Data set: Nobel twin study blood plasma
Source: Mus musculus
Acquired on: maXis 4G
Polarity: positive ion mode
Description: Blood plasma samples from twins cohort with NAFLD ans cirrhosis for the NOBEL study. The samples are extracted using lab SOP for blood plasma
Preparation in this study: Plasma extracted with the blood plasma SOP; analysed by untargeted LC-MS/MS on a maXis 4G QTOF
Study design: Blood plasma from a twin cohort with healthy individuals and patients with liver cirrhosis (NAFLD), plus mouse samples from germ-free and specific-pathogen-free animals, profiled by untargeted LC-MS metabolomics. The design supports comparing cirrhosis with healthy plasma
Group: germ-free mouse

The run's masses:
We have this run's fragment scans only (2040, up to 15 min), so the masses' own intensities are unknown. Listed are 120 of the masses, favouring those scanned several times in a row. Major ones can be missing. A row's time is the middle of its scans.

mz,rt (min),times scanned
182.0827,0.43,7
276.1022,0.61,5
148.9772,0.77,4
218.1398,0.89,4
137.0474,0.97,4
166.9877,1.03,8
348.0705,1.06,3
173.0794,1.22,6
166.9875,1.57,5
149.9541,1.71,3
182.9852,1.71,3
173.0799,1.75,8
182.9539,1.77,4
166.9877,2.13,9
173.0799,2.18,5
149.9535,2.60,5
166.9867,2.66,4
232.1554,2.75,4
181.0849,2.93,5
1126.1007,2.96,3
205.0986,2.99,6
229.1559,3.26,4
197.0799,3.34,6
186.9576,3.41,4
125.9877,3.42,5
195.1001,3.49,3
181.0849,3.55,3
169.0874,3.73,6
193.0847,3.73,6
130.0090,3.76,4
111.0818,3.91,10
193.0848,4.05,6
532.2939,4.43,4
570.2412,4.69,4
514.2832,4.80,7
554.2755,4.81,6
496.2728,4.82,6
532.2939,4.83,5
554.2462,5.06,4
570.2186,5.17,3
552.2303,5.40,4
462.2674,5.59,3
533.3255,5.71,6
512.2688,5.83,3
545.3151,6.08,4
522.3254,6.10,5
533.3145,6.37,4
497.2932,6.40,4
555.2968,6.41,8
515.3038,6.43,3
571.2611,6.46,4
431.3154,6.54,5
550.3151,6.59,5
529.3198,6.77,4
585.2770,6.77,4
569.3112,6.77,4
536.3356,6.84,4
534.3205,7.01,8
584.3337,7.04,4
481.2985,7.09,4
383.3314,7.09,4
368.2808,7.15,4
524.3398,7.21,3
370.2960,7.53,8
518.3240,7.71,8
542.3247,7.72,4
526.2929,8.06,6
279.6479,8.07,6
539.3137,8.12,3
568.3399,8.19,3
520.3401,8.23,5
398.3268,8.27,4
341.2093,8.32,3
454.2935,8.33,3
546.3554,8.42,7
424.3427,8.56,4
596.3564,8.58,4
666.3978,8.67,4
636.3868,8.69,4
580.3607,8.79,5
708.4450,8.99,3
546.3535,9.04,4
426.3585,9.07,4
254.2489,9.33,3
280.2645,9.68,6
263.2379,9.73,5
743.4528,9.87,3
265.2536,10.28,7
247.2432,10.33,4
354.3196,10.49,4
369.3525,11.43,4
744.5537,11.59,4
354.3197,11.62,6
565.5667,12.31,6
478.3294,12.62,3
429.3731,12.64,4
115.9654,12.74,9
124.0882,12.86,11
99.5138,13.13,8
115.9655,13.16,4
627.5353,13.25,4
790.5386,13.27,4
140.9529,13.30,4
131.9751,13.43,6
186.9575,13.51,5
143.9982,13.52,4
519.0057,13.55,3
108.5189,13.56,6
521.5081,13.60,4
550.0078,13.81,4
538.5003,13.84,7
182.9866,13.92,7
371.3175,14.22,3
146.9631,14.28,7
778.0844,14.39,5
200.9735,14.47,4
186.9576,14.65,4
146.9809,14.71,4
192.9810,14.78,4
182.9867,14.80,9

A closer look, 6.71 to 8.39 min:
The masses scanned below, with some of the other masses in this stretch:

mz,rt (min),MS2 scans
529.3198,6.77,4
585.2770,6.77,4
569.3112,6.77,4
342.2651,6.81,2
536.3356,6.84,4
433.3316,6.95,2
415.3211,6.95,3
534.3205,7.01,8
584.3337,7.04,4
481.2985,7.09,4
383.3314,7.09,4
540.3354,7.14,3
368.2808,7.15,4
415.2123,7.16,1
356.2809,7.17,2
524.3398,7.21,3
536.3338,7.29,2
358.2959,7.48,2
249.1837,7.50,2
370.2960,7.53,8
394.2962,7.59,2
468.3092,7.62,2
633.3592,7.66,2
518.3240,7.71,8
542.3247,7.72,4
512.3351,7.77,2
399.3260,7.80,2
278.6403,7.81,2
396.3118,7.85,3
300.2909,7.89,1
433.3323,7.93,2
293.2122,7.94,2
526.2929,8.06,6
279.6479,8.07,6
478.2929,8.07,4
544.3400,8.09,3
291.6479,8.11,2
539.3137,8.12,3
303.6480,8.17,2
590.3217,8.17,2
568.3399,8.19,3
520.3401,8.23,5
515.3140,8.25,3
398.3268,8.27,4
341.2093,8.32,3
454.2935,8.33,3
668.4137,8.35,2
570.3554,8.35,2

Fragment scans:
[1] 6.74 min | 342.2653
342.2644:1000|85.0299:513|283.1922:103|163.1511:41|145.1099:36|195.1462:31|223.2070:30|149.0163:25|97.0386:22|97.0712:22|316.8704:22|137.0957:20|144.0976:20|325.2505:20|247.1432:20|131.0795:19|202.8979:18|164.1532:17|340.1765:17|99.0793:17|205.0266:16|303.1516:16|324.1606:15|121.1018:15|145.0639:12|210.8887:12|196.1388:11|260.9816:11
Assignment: The ion is C19H36NO4+. Class: Fatty Acyls.

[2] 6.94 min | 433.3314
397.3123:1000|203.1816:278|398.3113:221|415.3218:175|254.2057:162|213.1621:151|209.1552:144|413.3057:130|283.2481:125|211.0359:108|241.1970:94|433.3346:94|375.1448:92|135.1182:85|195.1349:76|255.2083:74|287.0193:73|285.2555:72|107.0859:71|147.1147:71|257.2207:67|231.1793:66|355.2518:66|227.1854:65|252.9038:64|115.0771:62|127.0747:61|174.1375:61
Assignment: Assigned ions: 397.3123 C27H41O2+, 203.1816 C15H23+. The ion is C27H45O4+.

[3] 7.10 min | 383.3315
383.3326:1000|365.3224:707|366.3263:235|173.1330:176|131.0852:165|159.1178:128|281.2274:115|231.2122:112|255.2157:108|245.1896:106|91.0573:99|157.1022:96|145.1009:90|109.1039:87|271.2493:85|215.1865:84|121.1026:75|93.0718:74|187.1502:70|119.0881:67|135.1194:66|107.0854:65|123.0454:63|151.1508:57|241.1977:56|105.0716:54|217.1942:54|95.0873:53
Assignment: Assigned ions: 365.3224 C27H41+, 281.2274 C21H29+, 231.2122 C17H27+, 173.1330 C13H17+, 159.1178 C12H15+, 157.1022 C12H13+. The ion is C27H43O+. Class: Steroids and steroid derivatives. Possibly formed in the source.

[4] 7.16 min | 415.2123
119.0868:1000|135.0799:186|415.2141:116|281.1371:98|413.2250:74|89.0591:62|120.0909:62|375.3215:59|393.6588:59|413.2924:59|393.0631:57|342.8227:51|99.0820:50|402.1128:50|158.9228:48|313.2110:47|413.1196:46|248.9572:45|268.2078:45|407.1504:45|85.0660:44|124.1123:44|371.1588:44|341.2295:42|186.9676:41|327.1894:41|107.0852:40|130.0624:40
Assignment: Assigned product ions: 119.0868 C9H11+, 99.0820 C6H11O+, 85.0660 C5H9O+. The ion is C24H31O6+.

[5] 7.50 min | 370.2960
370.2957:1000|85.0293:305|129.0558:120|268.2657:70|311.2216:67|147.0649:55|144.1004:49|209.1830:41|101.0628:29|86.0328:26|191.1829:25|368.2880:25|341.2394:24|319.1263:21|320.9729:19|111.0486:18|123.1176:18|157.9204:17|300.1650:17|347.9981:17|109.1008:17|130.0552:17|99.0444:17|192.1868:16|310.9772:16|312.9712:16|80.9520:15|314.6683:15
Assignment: The ion is C21H40NO4+.

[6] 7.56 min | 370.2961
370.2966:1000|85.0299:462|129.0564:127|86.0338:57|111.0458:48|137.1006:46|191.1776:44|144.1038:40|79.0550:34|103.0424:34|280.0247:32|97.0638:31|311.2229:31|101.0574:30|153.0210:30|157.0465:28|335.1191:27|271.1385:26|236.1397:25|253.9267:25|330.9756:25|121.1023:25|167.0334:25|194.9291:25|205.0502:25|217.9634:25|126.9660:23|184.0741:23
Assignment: Fragment formulas: 129.0564 C6H9O3+, 111.0458 C6H7O2+, 85.0299 C4H5O2+. acylcarnitine; CAR 14:1; C21H39NO4; [M+H]+. Double-bond position and branching are not determined.

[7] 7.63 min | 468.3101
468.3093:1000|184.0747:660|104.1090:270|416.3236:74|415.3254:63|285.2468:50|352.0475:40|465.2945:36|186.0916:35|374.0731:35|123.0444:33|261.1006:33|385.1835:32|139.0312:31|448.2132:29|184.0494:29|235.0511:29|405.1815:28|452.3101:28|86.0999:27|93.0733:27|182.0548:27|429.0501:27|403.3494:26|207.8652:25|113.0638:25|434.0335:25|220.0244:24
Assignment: Fragments: 184.0747 C5H15NO4P+, 123.0444 C7H7O2+. Level 3: LPC 14:0 | C22H46NO7P | [M+H]+.

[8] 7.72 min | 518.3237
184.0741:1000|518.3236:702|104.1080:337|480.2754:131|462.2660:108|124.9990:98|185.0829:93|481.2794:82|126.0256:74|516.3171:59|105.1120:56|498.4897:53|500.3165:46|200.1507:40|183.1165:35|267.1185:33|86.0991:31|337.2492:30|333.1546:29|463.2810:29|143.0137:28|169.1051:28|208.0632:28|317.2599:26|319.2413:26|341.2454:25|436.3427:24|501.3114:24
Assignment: Assigned product ions: 500.3165 C26H47NO6P+, 462.2660 C22H41NO7P+, 185.0829 C9H13O4+, 184.0741 C5H15NO4P+, 104.1080 C5H14NO+. Level 3: LPC 18:3 | C26H48NO7P | [M+H]+. The chain is known only by its carbons and double bonds.

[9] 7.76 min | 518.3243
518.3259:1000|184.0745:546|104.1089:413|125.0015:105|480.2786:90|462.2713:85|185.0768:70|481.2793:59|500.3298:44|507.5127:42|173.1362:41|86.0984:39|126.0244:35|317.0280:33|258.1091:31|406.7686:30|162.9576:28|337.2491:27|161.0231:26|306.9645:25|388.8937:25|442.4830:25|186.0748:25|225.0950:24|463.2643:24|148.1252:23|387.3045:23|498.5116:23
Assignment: Fragment formulas: 184.0745 C5H15NO4P+, 161.0231 C2H10O6P+, 125.0015 C2H6O4P+. Level 3: LPC 18:3 | C26H48NO7P | [M+H]+. The chain is known only by its carbons and double bonds.

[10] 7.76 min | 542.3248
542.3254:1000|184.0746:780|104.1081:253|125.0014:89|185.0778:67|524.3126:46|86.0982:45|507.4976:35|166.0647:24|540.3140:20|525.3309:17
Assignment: Assigned ions: 184.0746 C5H15NO4P+, 104.1081 C5H14NO+. [M+H]+ of LPC 20:5, C28H48NO7P (rule-based lipid annotation).

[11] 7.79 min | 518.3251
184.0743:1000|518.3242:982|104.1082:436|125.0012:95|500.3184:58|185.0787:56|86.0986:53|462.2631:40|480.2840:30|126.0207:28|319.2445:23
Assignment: Peaks explained: 500.3184 C26H47NO6P+, 184.0743 C5H15NO4P+, 125.0012 C2H6O4P+, 104.1082 C5H14NO+. Fragments are those of a lysophosphatidylcholine. Mass fits LPC 18:3, C26H48NO7P, as [M+H]+. Double-bond position and branching are not determined.

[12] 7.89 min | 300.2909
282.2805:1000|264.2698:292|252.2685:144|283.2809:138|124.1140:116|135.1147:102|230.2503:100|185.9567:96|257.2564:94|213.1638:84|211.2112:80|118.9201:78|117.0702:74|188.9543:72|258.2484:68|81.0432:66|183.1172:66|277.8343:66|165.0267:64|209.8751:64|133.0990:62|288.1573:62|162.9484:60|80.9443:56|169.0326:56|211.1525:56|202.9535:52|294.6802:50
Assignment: Fragments: 282.2805 C18H36NO+, 264.2698 C18H34N+, 230.2503 C14H32NO+. The ion is C18H38NO2+.

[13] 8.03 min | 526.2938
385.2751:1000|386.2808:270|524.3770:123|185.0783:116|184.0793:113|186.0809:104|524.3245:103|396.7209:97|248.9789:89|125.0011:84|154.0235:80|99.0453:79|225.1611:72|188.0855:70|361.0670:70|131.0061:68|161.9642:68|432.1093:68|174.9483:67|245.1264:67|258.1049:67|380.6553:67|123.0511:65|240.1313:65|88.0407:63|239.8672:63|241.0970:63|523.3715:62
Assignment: Assigned ions: 99.0453 C5H7O2+, 88.0407 C3H6NO2+. Lipid: LPE 22:6 (C27H44NO7P, [M+H]+).

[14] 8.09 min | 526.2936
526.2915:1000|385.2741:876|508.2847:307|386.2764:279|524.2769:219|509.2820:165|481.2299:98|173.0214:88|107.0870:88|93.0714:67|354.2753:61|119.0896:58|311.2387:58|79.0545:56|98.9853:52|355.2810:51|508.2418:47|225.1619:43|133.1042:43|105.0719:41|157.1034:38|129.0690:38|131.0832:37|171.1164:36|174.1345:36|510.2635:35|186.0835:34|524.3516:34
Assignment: Peaks explained: 508.2847 C27H43NO6P+, 173.0214 C3H10O6P+, 107.0870 C8H11+, 93.0714 C7H9+. Lipid: LPE 22:6 (C27H44NO7P, [M+H]+).

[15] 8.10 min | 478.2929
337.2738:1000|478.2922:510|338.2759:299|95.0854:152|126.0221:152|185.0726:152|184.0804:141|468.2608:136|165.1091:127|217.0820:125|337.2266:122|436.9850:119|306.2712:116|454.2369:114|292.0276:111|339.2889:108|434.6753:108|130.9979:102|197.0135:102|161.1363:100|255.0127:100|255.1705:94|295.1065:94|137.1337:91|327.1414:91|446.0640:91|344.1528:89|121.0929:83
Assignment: Fragments: 137.1337 C10H17+, 95.0854 C7H11+. [M+H]+ of LPE 18:2, C23H44NO7P (rule-based lipid annotation). Double-bond position and branching are not determined.

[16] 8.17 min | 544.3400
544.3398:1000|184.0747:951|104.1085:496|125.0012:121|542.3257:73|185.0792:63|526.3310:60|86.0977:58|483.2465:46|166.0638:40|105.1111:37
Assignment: Assigned product ions: 526.3310 C28H49NO6P+, 184.0747 C5H15NO4P+, 166.0638 C5H13NO3P+, 125.0012 C2H6O4P+, 104.1085 C5H14NO+, 86.0977 C5H12N+. Fragments are those of a lysophosphatidylcholine. Mass fits LPC 20:4, C28H50NO7P, as [M+H]+.

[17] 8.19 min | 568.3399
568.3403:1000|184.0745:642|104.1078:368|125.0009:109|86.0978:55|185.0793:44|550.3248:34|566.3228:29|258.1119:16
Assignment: Peaks explained: 184.0745 C5H15NO4P+, 125.0009 C2H6O4P+, 104.1078 C5H14NO+. Fragments are those of a lysophosphatidylcholine. Mass fits LPC 22:6, C30H50NO7P, as [M+H]+.

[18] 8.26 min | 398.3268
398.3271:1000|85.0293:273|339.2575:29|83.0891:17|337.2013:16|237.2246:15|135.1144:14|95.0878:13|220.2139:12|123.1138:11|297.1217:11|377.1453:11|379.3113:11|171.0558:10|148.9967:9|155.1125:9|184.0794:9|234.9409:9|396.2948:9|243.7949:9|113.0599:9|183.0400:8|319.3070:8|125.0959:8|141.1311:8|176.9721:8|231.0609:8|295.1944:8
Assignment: The ion is C23H44NO4+. Class: Fatty Acyls.

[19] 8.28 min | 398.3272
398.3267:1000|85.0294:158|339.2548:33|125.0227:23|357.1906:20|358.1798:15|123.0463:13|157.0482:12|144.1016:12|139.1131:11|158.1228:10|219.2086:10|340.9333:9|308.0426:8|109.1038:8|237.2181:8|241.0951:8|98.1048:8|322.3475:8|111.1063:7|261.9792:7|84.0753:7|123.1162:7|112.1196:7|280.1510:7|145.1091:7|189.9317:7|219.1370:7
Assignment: Fragments: 339.2548 C20H35O4+, 139.1131 C9H15O+, 85.0294 C4H5O2+. acylcarnitine; CAR 16:1; C23H43NO4; [M+H]+. Double-bond position and branching are not determined.

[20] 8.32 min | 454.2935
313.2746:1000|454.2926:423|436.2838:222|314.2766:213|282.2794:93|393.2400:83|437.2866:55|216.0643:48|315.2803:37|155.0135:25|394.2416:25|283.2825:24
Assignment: Assigned product ions: 436.2838 C21H43NO6P+, 313.2746 C19H37O3+. Level 3: LPE 16:0 | C21H44NO7P | [M+H]+. The spectrum gives chain length, not branching or attachment site.

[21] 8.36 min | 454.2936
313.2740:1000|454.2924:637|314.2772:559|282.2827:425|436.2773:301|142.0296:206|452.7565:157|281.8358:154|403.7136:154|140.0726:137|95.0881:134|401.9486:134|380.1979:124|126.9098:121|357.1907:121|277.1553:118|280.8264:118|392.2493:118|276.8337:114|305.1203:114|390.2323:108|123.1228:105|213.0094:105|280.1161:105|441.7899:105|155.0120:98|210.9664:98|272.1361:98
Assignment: Assigned ions: 282.2827 C18H36NO+, 155.0120 C3H8O5P+, 140.0726 C7H10NO2+. Fragments are those of a lysophosphatidylethanolamine. Mass fits LPE 16:0, C21H44NO7P, as [M+H]+. Branching and the place of the chain on the backbone are not determined.

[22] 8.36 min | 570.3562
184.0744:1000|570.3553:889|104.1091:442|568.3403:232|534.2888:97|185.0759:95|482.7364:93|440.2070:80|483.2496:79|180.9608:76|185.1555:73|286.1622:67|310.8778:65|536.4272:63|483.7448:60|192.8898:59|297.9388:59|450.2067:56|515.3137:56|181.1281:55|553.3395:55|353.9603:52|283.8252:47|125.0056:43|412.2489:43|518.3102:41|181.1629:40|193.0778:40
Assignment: Assigned ions: 286.1622 C21H20N+, 185.1555 C11H21O2+, 184.0744 C5H15NO4P+. Fragments are those of a lysophosphatidylcholine. Mass fits LPC 22:5, C30H52NO7P, as [M+H]+.

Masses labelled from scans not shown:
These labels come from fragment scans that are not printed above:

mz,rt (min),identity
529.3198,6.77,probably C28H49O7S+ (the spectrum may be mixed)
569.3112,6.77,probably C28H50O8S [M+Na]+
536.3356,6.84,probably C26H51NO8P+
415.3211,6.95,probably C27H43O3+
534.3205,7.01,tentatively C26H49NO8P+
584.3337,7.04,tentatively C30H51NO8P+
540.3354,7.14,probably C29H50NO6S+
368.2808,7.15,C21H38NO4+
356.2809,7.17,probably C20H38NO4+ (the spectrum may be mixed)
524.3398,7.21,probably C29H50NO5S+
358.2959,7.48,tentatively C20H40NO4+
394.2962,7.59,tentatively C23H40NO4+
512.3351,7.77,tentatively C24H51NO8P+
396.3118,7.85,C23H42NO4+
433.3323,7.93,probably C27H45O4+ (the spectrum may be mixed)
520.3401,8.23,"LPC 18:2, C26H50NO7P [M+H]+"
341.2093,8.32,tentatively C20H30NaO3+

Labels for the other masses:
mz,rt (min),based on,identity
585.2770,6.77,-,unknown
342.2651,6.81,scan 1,C19H36NO4+
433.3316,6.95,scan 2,C27H45O4+
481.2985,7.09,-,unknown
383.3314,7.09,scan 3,C27H43O+
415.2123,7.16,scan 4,C24H31O6+
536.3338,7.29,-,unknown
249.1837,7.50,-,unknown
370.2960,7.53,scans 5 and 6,"CAR 14:1, C21H39NO4 [M+H]+"
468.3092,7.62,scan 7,"LPC 14:0, C22H46NO7P [M+H]+"
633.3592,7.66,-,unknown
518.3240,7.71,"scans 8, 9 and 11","LPC 18:3, C26H48NO7P [M+H]+"
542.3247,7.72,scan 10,"LPC 20:5, C28H48NO7P [M+H]+"
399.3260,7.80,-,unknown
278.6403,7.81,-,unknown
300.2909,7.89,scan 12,C18H38NO2+
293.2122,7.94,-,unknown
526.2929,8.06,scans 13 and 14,"LPE 22:6, C27H44NO7P [M+H]+"
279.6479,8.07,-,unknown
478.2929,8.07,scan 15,"LPE 18:2, C23H44NO7P [M+H]+"
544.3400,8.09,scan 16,"LPC 20:4, C28H50NO7P [M+H]+"
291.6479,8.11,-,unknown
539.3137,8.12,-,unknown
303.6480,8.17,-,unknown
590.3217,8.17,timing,probably [M+Na]+ of the molecule that gives 568.3399 (LPC 22:6)
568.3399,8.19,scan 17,"LPC 22:6, C30H50NO7P [M+H]+"
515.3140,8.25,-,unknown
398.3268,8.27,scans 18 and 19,"CAR 16:1, C23H43NO4 [M+H]+"
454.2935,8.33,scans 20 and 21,"LPE 16:0, C21H44NO7P [M+H]+"
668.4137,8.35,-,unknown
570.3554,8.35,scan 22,"LPC 22:5, C30H52NO7P [M+H]+"

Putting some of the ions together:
- At 8.19 min, 2 masses probably come from one molecule, LPC 22:6 (C30H50NO7P): 568.3399 [M+H]+ and 590.3217 [M+Na]+.